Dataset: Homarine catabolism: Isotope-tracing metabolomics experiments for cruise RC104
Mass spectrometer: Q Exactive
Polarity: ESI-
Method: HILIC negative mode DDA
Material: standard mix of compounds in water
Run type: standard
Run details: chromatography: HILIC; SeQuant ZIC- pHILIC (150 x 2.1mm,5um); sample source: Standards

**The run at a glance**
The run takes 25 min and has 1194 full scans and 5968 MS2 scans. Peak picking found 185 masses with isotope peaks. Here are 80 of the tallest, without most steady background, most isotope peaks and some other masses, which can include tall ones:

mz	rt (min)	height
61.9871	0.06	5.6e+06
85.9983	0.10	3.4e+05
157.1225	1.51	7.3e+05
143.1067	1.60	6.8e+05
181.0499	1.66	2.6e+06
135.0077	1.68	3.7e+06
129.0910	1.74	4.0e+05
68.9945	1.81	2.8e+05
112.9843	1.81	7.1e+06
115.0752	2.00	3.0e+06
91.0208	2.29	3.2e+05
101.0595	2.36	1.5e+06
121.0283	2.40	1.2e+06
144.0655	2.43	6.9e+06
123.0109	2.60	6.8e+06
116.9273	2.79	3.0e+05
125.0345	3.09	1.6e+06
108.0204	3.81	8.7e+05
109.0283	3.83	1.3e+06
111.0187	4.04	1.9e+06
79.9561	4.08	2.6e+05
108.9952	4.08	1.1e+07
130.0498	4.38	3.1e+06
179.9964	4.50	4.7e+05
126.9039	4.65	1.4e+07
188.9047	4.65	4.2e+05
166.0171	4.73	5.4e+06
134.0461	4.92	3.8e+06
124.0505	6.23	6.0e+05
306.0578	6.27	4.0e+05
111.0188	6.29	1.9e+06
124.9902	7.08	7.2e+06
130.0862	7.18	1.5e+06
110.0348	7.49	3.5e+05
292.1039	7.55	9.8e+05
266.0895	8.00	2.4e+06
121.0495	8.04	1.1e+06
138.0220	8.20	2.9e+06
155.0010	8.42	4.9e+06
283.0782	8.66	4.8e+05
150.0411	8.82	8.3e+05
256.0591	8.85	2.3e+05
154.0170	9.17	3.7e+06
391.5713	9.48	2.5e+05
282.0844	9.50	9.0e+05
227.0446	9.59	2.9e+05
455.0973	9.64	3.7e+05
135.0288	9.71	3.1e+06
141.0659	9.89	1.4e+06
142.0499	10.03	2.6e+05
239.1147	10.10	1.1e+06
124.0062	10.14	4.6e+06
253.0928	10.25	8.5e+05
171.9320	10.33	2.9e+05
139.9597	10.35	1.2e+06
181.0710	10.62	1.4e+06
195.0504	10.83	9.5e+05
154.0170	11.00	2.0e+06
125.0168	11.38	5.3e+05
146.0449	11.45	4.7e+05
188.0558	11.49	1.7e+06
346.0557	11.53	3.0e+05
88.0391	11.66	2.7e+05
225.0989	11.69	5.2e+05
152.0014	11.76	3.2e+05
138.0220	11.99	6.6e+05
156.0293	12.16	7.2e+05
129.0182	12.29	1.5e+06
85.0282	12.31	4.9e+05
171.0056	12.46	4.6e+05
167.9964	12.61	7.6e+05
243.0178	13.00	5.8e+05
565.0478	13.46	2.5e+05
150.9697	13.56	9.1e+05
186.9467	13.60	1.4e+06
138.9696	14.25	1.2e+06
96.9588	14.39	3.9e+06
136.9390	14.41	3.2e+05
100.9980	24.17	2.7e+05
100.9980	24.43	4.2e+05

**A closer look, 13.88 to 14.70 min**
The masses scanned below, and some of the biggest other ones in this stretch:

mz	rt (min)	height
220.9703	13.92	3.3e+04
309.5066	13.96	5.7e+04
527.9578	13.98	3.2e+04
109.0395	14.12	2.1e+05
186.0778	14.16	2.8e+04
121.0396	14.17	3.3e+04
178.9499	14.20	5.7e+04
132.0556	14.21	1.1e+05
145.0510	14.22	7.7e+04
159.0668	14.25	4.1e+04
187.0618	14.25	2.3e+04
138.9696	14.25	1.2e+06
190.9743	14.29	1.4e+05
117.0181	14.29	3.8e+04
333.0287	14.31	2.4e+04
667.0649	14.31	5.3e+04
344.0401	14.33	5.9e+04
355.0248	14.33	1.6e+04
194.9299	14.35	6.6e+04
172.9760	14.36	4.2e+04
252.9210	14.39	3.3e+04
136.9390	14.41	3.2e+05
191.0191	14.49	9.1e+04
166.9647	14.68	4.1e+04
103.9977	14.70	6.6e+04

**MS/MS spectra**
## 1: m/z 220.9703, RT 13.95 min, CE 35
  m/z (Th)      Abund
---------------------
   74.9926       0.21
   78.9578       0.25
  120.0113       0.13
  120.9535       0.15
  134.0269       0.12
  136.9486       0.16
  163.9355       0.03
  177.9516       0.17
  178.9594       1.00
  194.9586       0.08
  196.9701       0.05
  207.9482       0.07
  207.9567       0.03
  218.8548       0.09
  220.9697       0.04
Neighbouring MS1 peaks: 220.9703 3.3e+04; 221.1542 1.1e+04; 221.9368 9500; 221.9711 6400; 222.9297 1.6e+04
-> Likely inorganic or metal-containing ion. Estimated probability 0.65.

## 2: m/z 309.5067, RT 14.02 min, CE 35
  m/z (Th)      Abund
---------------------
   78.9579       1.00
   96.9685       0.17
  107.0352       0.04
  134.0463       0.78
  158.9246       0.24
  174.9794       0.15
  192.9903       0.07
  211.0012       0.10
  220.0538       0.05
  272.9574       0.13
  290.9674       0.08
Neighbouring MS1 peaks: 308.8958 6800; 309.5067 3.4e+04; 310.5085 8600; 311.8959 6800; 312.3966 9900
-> Likely inorganic or metal-containing ion. Estimated probability 0.65.

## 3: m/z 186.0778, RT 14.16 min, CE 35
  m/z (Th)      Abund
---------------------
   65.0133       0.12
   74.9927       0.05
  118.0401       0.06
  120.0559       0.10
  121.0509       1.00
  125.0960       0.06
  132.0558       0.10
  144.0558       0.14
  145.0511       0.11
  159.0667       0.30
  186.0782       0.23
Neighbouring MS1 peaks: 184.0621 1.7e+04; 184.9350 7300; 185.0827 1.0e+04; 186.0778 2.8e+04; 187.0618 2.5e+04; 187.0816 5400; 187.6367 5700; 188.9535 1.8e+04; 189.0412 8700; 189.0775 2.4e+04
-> Ion C9H8N5-, likely [M-H]- of C9H9N5; structure open. Estimated probability 0.94.
Assigned peaks:
  65.0133 = C3HN2-
  118.0401 = C6H4N3- (loss of C3H4N2)
  120.0559 = C6H6N3- (loss of C3H2N2)
  121.0509 = C5H5N4- (loss of C4H3N)
  132.0558 = C7H6N3- (loss of C2H2N2)
  144.0558 = C8H6N3- (loss of CH2N2)
  145.0511 = C7H5N4- (loss of C2H3N)
  159.0667 = C8H7N4- (loss of HCN)
  186.0782 = C9H8N5- (precursor)

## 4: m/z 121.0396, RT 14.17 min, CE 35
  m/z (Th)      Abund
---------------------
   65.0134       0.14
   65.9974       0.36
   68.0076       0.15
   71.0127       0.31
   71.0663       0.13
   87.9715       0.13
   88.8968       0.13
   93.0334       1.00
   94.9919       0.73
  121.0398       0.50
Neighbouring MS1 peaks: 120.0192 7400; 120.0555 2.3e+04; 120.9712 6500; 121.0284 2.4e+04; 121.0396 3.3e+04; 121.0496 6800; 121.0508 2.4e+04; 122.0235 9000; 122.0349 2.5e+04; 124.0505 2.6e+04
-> Ion C6H5N2O-, likely [M-H]- of C6H6N2O; structure open. The spectrum may be mixed.

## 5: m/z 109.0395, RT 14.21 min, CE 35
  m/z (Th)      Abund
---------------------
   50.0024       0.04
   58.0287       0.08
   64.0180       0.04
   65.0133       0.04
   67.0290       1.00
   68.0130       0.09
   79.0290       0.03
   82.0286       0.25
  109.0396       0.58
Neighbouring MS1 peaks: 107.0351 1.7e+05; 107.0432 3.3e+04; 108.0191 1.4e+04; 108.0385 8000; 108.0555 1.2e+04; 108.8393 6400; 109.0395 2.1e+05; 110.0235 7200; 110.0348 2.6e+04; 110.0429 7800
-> Mass differences fit HCN to 82.0286, C2H2O to 67.0290. Low-mass fragments fit 82.0286 C4H4NO-, 68.0130 C3H2NO-, 67.0290 C3H3N2-.

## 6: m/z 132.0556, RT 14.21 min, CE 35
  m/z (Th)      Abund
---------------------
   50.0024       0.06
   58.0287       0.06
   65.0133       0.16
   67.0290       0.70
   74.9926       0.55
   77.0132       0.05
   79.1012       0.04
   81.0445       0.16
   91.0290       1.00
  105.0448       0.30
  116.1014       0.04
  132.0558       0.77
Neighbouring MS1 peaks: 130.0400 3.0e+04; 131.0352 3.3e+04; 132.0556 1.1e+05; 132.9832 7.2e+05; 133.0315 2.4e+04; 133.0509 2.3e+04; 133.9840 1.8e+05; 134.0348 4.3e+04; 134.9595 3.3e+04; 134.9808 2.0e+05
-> Mass differences fit HCN to 105.0448. Low-mass fragments fit 105.0448 C6H5N2-, 91.0290 C5H3N2-.

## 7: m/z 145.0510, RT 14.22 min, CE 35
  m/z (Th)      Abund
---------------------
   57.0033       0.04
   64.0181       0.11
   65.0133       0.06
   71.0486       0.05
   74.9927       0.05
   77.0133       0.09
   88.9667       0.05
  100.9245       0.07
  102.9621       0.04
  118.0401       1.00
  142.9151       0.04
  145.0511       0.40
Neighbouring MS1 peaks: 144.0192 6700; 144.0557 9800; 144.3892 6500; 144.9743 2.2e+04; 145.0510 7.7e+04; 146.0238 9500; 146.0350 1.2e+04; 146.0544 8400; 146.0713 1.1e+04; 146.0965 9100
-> Ion C7H5N4-, likely [M-H]- of C7H6N4; structure open. Estimated probability 0.79.
Assigned peaks:
  64.0181 = C4H2N- (loss of C3H3N3)
  65.0133 = C3HN2- (loss of C4H4N2)
  77.0133 = C4HN2- (loss of C3H4N2)
  118.0401 = C6H4N3- (loss of HCN)
  145.0511 = C7H5N4- (precursor)

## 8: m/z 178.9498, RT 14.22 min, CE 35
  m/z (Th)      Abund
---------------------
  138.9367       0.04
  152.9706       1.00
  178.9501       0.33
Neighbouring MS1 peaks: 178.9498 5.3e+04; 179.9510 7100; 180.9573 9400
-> Likely inorganic or metal-containing ion. Estimated probability 0.65.

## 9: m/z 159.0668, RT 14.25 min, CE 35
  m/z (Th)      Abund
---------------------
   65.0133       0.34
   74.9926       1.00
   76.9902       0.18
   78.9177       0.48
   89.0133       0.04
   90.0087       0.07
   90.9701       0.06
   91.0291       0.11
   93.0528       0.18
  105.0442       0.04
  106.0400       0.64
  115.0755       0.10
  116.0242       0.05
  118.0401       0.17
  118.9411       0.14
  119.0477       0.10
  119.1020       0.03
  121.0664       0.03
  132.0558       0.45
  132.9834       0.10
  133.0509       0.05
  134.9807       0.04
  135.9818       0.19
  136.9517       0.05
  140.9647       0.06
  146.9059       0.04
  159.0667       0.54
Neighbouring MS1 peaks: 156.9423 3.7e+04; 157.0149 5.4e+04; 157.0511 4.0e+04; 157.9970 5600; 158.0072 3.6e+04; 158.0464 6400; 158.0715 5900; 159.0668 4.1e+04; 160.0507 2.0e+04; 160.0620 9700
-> Low-mass fragments fit 133.0509 C6H5N4-, 118.0401 C6H4N3-, 115.0755 C6H11O2-, 106.0400 C5H4N3-, 91.0291 C5H3N2-.

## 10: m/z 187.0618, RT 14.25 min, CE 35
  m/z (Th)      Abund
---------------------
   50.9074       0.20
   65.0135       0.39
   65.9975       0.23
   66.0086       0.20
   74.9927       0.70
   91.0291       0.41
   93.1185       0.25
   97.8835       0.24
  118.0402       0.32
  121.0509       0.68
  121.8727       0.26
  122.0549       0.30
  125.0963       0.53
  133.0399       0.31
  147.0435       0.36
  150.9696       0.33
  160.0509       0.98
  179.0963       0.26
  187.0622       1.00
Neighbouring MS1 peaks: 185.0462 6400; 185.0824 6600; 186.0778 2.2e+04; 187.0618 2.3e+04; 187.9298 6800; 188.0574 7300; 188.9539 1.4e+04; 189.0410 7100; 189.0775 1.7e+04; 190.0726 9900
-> Low-mass fragments fit 121.0509 C5H5N4-, 118.0402 C6H4N3-, 91.0291 C5H3N2-.

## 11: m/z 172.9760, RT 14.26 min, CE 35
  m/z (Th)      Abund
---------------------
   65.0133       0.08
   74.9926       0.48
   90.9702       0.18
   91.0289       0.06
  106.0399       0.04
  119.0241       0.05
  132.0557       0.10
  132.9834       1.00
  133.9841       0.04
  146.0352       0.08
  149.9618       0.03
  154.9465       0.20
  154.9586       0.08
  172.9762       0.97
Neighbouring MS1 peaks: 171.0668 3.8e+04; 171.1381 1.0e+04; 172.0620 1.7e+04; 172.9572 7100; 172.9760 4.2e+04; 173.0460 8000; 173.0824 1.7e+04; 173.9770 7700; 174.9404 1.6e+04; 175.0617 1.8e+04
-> Not annotated.

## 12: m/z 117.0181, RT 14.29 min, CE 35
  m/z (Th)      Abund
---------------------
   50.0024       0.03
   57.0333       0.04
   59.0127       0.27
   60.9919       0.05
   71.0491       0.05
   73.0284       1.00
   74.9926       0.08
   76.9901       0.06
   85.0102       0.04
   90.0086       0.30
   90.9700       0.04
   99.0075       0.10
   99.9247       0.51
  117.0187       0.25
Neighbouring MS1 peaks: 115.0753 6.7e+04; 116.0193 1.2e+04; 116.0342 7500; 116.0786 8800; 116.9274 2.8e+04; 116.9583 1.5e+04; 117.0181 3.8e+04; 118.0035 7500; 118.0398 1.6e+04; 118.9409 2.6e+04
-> Ion C4H5O4-, likely [M-H]- of C4H6O4; structure open. Estimated probability 0.89. The spectrum may be mixed.
Candidates for C4H6O4 [M-H]-, with the chance of each:
  Succinic acid, O=C(O)CCC(=O)O, p=0.12
  2-(2-hydroxyoxiran-2-yl)acetic acid, O=C(O)CC1(O)CO1, p=0.06
  Erythronolactone, O=C1OCC(O)C1O, p=0.06
  3-Methoxy-3-oxopropanoic acid, COC(=O)CC(=O)O, p=0.04
  not listed, p=0.72
Assigned peaks:
  59.0127 = C2H3O2- (loss of C2H2O2)
  60.9919 = CHO3- (loss of C3H4O)
  73.0284 = C3H5O2- (loss of CO2)
  99.0075 = C4H3O3- (loss of H2O)
  117.0187 = C4H5O4- (precursor)

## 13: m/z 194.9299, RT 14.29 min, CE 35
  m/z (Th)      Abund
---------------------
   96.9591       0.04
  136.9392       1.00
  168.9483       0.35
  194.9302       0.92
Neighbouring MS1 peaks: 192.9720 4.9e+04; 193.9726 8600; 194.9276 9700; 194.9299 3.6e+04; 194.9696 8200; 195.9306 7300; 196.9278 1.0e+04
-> Likely inorganic or metal-containing ion. Estimated probability 0.80.

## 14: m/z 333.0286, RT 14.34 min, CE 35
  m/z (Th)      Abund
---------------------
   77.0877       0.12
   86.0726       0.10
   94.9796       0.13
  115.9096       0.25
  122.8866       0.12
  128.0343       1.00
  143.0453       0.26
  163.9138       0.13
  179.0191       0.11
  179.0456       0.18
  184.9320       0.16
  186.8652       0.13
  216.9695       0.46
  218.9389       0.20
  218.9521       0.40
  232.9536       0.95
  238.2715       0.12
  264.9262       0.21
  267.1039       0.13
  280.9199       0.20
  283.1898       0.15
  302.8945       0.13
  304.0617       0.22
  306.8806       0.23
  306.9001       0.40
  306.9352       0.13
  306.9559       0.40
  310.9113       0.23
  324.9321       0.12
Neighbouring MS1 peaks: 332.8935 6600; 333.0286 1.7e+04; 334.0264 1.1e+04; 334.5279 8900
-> Likely inorganic or metal-containing ion. Estimated probability 0.65.

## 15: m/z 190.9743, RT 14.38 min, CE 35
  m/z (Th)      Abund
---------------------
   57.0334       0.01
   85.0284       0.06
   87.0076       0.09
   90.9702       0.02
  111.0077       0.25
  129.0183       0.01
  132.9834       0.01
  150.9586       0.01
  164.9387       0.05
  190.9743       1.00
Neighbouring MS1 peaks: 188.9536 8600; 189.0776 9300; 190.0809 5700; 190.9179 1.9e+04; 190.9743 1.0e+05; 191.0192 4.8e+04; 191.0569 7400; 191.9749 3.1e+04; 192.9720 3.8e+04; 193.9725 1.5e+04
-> Mass differences fit HPO3 to 111.0077. Low-mass fragments fit 111.0077 C5H3O3-, 87.0076 C3H3O3-.

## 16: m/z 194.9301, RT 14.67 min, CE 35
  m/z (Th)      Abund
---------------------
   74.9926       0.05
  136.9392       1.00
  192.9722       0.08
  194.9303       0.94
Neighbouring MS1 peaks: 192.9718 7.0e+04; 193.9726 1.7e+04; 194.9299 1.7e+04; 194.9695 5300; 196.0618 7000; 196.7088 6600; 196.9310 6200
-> Likely inorganic or metal-containing ion. Estimated probability 0.80.

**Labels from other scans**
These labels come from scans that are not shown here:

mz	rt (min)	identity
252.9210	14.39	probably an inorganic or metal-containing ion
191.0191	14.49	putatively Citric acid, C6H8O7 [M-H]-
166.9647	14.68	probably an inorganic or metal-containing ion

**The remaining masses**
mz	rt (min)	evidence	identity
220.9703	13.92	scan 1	probably an inorganic or metal-containing ion
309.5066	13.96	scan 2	probably an inorganic or metal-containing ion
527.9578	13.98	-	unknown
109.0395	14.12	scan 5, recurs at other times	unknown (perhaps background, or a peak's tail)
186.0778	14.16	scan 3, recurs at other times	probably C9H9N5 [M-H]- (perhaps background, or a peak's tail)
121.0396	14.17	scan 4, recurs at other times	probably C6H6N2O [M-H]- (the spectrum may be mixed) (perhaps background, or a peak's tail)
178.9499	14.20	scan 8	probably an inorganic or metal-containing ion
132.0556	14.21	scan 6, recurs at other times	unknown (perhaps background, or a peak's tail)
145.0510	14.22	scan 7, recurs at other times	probably C7H6N4 [M-H]- (perhaps background, or a peak's tail)
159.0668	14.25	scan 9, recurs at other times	unknown (perhaps background, or a peak's tail)
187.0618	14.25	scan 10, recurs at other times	unknown (perhaps background, or a peak's tail)
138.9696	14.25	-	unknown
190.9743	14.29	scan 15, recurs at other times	unknown (perhaps background, or a peak's tail)
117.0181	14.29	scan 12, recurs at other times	probably C4H6O4 [M-H]- (the spectrum may be mixed) (perhaps background, or a peak's tail)
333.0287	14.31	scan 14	probably an inorganic or metal-containing ion
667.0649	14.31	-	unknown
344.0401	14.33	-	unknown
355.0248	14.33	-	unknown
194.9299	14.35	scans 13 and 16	probably an inorganic or metal-containing ion
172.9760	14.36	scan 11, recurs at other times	unknown (perhaps background, or a peak's tail)
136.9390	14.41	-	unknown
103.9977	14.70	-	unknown